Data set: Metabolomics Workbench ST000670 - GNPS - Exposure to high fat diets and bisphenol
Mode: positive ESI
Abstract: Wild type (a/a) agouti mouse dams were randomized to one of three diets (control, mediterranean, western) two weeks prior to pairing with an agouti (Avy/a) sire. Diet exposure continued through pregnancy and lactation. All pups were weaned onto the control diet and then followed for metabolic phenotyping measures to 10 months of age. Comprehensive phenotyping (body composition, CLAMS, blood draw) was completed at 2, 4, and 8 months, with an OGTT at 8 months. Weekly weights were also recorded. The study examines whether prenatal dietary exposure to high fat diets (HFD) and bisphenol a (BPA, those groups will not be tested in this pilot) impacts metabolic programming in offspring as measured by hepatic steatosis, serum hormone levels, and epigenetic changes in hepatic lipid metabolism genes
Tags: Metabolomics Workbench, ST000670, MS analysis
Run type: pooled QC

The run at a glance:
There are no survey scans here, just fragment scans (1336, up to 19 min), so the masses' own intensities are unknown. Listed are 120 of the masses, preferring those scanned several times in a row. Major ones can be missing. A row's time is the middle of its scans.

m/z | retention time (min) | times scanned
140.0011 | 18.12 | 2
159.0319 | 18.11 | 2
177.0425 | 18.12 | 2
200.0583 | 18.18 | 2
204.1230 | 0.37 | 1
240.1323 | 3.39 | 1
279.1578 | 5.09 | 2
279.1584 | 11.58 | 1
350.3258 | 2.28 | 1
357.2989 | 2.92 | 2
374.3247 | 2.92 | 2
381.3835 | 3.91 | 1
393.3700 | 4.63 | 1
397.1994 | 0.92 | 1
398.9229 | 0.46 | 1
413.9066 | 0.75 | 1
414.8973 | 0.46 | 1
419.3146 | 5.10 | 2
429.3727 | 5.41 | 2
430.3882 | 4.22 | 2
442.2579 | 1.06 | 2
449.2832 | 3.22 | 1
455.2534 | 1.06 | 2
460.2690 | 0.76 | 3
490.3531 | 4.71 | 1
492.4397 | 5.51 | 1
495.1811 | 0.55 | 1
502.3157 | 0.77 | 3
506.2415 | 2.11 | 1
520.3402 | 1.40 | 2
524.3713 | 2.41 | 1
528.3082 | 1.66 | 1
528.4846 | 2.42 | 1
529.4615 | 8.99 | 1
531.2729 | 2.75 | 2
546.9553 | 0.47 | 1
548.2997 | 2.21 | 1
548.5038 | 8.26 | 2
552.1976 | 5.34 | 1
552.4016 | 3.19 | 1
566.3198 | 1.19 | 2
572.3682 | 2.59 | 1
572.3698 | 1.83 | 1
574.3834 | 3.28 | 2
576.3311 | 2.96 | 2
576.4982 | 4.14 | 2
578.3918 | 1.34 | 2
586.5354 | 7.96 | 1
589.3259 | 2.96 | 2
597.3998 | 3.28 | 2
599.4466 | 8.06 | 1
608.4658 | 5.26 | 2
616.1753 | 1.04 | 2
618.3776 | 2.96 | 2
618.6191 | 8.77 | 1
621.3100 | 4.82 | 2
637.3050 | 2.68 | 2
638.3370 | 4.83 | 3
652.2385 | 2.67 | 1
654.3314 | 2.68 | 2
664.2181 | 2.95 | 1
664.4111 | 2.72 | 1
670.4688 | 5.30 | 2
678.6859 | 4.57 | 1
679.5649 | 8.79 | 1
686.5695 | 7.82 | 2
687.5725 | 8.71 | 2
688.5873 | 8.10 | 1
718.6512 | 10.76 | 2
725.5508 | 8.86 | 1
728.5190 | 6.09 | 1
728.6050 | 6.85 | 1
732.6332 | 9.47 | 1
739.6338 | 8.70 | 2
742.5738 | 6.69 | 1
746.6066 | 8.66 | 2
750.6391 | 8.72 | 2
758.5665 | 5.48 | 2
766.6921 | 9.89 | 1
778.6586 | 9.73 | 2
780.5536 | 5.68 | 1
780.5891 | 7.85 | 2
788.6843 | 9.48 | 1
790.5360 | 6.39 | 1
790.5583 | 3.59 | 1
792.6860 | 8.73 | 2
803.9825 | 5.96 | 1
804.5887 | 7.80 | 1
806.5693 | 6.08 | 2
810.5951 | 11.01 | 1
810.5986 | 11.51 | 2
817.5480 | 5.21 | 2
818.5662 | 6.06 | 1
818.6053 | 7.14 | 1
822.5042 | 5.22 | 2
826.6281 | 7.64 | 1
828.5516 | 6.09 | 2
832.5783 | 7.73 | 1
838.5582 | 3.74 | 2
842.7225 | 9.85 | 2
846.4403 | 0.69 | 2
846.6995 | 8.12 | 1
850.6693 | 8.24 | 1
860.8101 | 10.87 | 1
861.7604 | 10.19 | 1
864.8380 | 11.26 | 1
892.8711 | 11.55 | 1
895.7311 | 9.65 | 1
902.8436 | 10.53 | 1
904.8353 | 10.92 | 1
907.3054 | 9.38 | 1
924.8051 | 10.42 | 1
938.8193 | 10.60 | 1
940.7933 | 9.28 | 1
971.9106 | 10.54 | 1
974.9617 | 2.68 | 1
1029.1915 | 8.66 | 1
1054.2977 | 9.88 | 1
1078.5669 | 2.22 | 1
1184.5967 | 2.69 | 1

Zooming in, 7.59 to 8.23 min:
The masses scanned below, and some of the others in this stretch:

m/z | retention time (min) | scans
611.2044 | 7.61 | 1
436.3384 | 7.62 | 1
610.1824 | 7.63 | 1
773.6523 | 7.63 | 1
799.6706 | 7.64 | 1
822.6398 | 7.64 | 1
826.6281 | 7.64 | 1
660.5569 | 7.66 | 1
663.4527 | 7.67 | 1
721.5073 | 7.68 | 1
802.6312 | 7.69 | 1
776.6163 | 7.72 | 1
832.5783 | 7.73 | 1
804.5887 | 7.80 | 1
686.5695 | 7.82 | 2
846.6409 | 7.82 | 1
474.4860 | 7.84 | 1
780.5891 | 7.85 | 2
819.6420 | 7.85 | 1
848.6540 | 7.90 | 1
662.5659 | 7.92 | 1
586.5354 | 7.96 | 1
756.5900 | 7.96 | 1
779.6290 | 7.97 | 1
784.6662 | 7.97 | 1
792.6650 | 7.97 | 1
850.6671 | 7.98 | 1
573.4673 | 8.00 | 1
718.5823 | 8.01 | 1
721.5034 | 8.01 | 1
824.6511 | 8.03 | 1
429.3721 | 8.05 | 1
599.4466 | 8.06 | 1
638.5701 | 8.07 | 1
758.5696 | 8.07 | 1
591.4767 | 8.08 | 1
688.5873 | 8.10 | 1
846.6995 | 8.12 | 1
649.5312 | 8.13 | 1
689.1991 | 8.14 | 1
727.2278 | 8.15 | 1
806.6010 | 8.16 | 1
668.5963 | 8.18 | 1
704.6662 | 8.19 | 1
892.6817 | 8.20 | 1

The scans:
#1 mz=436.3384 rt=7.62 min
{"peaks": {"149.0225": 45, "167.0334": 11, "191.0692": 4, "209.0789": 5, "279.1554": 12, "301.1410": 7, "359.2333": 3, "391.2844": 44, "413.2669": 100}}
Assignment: Ion formula C26H46NO4+; adduct and structure open. A better scan would help confirm this.

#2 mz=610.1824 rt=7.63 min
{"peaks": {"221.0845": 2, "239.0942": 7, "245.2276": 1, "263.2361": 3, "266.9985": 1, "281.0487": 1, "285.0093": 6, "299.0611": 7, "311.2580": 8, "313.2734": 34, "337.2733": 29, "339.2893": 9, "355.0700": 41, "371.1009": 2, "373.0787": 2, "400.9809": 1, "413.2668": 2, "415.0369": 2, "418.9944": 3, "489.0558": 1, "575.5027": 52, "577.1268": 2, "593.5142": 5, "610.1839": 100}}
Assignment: Likely siloxane background ion. Estimated probability 0.95.

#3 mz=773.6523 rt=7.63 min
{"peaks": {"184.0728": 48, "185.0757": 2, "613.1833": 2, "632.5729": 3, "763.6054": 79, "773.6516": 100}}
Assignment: Level 3: SM 39:1;O2 | C44H89N2O6P | [M+H]+.
Annotated peaks: 184.0728 C5H15NO4P+ | 632.5729 C37H79NO4P+ | 773.6516 C44H90N2O6P+ precursor

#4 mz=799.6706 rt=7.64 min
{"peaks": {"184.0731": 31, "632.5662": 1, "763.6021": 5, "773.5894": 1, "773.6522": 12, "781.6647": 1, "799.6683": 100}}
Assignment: sphingomyelin; SM 41:2;O2; C46H91N2O6P; [M+H]+.
Annotated peaks: 184.0731 C5H15NO4P+ | 773.6522 C44H90N2O6P+ (C2H2 lost) | 799.6683 C46H92N2O6P+ precursor

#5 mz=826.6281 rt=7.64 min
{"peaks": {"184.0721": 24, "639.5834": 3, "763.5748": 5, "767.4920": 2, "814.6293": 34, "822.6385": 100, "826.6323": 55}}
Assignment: Ion formula probably C47H89NO8P+. A better scan would help confirm this.

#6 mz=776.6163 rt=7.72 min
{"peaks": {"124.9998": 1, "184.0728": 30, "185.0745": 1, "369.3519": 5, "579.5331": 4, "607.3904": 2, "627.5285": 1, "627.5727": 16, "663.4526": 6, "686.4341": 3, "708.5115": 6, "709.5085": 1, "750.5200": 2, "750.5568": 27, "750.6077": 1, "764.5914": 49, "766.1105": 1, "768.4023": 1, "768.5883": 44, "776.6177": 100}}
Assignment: [M+H]+ of PC 35:0, C43H86NO8P (rule-based lipid annotation).
Annotated peaks: 184.0728 C5H15NO4P+ | 369.3519 C27H45+ | 579.5331 C37H71O4+ | 627.5727 C42H75O3+ | 776.6177 C43H87NO8P+ precursor

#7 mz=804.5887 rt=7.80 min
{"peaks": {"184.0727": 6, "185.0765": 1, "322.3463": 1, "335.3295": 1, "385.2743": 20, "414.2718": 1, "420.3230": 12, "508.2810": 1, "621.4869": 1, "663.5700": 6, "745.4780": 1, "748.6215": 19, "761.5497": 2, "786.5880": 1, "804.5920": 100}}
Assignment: Ion formula C47H83NO7P+; adduct and structure open. Estimated probability 0.95.
Annotated peaks: 184.0727 C5H15NO4P+ | 335.3295 C23H43O+ | 385.2743 C25H37O3+ | 508.2810 C27H43NO6P+ | 663.5700 C45H75O3+ | 761.5497 C45H78O7P+ (C2H5N lost) | 804.5920 C47H83NO7P+ precursor

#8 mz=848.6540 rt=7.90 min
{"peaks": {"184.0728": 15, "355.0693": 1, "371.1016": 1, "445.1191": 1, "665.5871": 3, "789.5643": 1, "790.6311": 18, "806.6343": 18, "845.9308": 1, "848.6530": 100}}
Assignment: [M+H]+ of PC O-42:6, C50H90NO7P (rule-based lipid annotation).
Annotated peaks: 184.0728 C5H15NO4P+ | 848.6530 C50H91NO7P+ precursor

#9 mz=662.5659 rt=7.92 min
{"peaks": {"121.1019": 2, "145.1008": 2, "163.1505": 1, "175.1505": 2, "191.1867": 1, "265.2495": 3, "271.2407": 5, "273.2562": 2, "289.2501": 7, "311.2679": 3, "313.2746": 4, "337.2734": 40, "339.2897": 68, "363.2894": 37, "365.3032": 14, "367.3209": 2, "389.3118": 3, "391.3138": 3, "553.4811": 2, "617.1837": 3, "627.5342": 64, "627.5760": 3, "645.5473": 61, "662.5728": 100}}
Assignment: C41H76NO5+; most likely C41H72O5 as [M+NH4]+. No structure assigned. Estimated probability 0.98. Likely class: Glycerolipids.
Annotated peaks: 271.2407 C20H31+ | 289.2501 C20H33O+ | 313.2746 C19H37O3+ | 337.2734 C21H37O3+ | 339.2897 C21H39O3+ | 363.2894 C23H39O3+ | 365.3032 C23H41O3+ | 627.5342 C41H71O4+ (H2O + NH3 lost) | 645.5473 C41H73O5+ (NH3 lost) | 662.5728 C41H76NO5+ precursor

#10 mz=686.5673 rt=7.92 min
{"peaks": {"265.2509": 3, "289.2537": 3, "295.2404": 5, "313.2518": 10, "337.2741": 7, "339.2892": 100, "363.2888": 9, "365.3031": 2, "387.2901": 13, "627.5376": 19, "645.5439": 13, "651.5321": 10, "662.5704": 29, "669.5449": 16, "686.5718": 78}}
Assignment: Ion formula probably C43H76NO5+.
Annotated peaks: 295.2404 C22H31+ | 313.2518 C22H33O+ | 337.2741 C21H37O3+ | 339.2892 C21H39O3+ | 363.2888 C23H39O3+ | 387.2901 C25H39O3+ | 627.5376 C41H71O4+ (C2H5NO lost) | 645.5439 C41H73O5+ (C2H3N lost) | 651.5321 C43H71O4+ (H2O + NH3 lost) | 669.5449 C43H73O5+ (NH3 lost) | 686.5718 C43H76NO5+ precursor

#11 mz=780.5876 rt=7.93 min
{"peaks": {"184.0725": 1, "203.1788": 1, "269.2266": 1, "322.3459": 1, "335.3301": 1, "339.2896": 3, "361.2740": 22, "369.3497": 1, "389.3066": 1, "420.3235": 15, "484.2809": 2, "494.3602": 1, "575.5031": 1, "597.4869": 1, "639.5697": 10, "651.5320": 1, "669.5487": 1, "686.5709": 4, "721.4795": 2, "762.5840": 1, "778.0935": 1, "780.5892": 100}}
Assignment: Ion formula C45H83NO7P+; adduct and structure open. Estimated probability 1.00. Likely class: Glycerophospholipids.
Annotated peaks: 184.0725 C5H15NO4P+ | 203.1788 C15H23+ | 322.3459 C22H44N+ | 335.3301 C23H43O+ | 339.2896 C21H39O3+ | 361.2740 C23H37O3+ | 484.2809 C25H43NO6P+ | 639.5697 C43H75O3+ | 762.5840 C45H81NO6P+ (H2O lost) | 780.5892 C45H83NO7P+ precursor

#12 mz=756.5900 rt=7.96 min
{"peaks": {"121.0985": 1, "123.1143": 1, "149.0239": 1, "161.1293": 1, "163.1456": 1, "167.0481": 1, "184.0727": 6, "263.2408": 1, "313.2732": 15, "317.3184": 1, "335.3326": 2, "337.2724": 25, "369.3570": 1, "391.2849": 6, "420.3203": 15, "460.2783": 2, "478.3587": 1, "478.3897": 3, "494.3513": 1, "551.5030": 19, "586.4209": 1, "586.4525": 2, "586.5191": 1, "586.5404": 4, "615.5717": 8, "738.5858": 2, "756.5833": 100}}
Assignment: Ion formula C43H83NO7P+; adduct and structure open. Estimated probability 0.97. Likely class: Glycerophospholipids.
Annotated peaks: 167.0481 C12H7O+ | 184.0727 C5H15NO4P+ | 313.2732 C19H37O3+ | 317.3184 C23H41+ | 335.3326 C23H43O+ | 337.2724 C21H37O3+ | 391.2849 C24H39O4+ | 420.3203 C22H47NO4P+ | 460.2783 C23H43NO6P+ | 478.3897 C29H52NO4+ | 551.5030 C35H67O4+ | 586.4209 C32H61NO6P+ | 586.5191 C38H68NO3+ | 615.5717 C41H75O3+ | 756.5833 C43H83NO7P+ precursor

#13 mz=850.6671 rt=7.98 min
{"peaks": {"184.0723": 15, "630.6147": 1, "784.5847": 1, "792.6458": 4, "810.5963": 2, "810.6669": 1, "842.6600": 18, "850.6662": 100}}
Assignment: Level 3: PC O-42:5 | C50H92NO7P | [M+H]+.
Annotated peaks: 184.0723 C5H15NO4P+ | 630.6147 C42H80NO2+ | 850.6662 C50H93NO7P+ precursor

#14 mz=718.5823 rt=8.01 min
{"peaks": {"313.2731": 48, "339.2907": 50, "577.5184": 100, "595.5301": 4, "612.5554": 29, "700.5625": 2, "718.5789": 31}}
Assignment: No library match. Formula candidates: C40H80NO9+, score 0.81. Top candidate: [M+H]+ of C40H79NO9. Assuming C40H80NO9+: fragments: 612.5554 C37H74NO5+, 577.5184 C37H69O4+, 339.2907 C21H39O3+, 313.2731 C19H37O3+.

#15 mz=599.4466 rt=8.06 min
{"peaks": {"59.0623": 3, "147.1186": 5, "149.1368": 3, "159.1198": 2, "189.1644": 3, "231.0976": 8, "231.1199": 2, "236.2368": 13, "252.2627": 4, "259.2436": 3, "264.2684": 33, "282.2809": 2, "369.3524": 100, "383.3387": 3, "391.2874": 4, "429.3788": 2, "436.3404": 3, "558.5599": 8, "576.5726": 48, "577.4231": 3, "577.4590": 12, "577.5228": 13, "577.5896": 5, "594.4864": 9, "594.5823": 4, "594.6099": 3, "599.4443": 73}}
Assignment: Ion formula probably C39H60NaO3+. Another ion of the same compound would help confirm this.

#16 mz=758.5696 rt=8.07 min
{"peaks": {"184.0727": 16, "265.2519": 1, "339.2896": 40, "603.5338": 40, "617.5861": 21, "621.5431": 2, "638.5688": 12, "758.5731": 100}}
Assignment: Probably PC 34:2, C42H80NO8P, as [M+H]+. A better scan would help confirm this. Estimated probability 0.79.
Annotated peaks: 184.0727 C5H15NO4P+ | 339.2896 C21H39O3+ | 603.5338 C39H71O4+ | 617.5861 C41H77O3+ | 621.5431 C39H73O5+ | 638.5688 C39H76NO5+ | 758.5731 C42H81NO8P+ precursor

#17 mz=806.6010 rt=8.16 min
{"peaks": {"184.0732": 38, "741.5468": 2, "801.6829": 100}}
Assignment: Ion formula probably C47H85NO7P+. A better scan would help confirm this. Much of the strong signal is not assigned to this ion.

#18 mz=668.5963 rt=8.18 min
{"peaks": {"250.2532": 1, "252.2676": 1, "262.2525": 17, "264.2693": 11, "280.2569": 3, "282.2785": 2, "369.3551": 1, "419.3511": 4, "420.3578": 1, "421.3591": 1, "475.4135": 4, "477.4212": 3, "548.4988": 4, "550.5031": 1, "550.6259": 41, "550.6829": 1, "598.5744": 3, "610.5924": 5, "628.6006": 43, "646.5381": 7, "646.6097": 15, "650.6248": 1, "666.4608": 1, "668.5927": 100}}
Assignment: C42H79NNaO3+; most likely C42H79NO3 as [M+Na]+. No structure assigned. Estimated probability 0.91. Likely class: Sphingolipids.
Annotated peaks: 262.2525 C18H32N+ | 264.2693 C18H34N+ | 282.2785 C18H36NO+ | 668.5927 C42H79NNaO3+ precursor

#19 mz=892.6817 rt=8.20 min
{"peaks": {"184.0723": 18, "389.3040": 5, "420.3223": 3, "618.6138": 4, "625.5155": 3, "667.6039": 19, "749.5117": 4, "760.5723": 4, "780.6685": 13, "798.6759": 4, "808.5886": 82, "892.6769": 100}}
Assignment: Ion formula probably C52H95NO8P+. Estimated probability 0.64.
Annotated peaks: 184.0723 C5H15NO4P+ | 389.3040 C25H41O3+ | 667.6039 C45H79O3+ | 749.5117 C43H74O8P+ | 808.5886 C46H83NO8P+ (C6H12 lost) | 892.6769 C52H95NO8P+ precursor

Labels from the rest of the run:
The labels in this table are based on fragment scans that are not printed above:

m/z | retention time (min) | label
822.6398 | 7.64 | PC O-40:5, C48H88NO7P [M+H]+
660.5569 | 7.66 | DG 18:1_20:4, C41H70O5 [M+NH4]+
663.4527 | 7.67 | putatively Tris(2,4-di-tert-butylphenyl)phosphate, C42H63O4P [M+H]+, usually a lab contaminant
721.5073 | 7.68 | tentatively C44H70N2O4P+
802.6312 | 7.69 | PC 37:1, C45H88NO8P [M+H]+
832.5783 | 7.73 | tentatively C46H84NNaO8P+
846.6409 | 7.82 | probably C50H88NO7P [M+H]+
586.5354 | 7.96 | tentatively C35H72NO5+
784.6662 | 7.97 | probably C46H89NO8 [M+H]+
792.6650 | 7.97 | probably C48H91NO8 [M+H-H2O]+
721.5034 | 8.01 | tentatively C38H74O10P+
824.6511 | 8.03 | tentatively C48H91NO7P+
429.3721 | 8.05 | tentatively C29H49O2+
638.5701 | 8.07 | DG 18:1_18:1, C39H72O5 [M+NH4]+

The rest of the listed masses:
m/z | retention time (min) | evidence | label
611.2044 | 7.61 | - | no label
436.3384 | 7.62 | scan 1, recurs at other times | probably C26H46NO4+ (perhaps background, or a peak's tail)
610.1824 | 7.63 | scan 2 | probably a siloxane background ion
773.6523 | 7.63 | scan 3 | SM 39:1;O2, C44H89N2O6P [M+H]+
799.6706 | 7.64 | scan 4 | SM 41:2;O2, C46H91N2O6P [M+H]+
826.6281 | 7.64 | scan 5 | tentatively C47H89NO8P+
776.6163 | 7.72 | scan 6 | PC 35:0, C43H86NO8P [M+H]+
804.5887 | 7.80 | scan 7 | C47H83NO7P+
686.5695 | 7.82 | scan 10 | tentatively C43H76NO5+
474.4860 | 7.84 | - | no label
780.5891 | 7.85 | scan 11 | C45H83NO7P+
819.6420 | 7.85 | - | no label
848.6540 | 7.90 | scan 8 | PC O-42:6, C50H90NO7P [M+H]+
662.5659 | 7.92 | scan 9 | probably C41H72O5 [M+NH4]+
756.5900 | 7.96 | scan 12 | C43H83NO7P+
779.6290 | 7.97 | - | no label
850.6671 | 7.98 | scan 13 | PC O-42:5, C50H92NO7P [M+H]+
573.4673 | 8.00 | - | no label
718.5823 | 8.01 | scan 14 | no label
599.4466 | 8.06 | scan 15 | tentatively C39H60NaO3+
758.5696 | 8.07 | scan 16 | likely PC 34:2, C42H80NO8P [M+H]+
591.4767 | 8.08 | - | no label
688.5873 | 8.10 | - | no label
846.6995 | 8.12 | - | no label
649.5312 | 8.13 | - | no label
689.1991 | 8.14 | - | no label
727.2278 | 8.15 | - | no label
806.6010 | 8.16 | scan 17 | tentatively C47H85NO7P+ (the spectrum may be mixed)
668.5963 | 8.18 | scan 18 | probably C42H79NO3 [M+Na]+
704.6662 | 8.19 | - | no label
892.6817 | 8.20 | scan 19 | tentatively C52H95NO8P+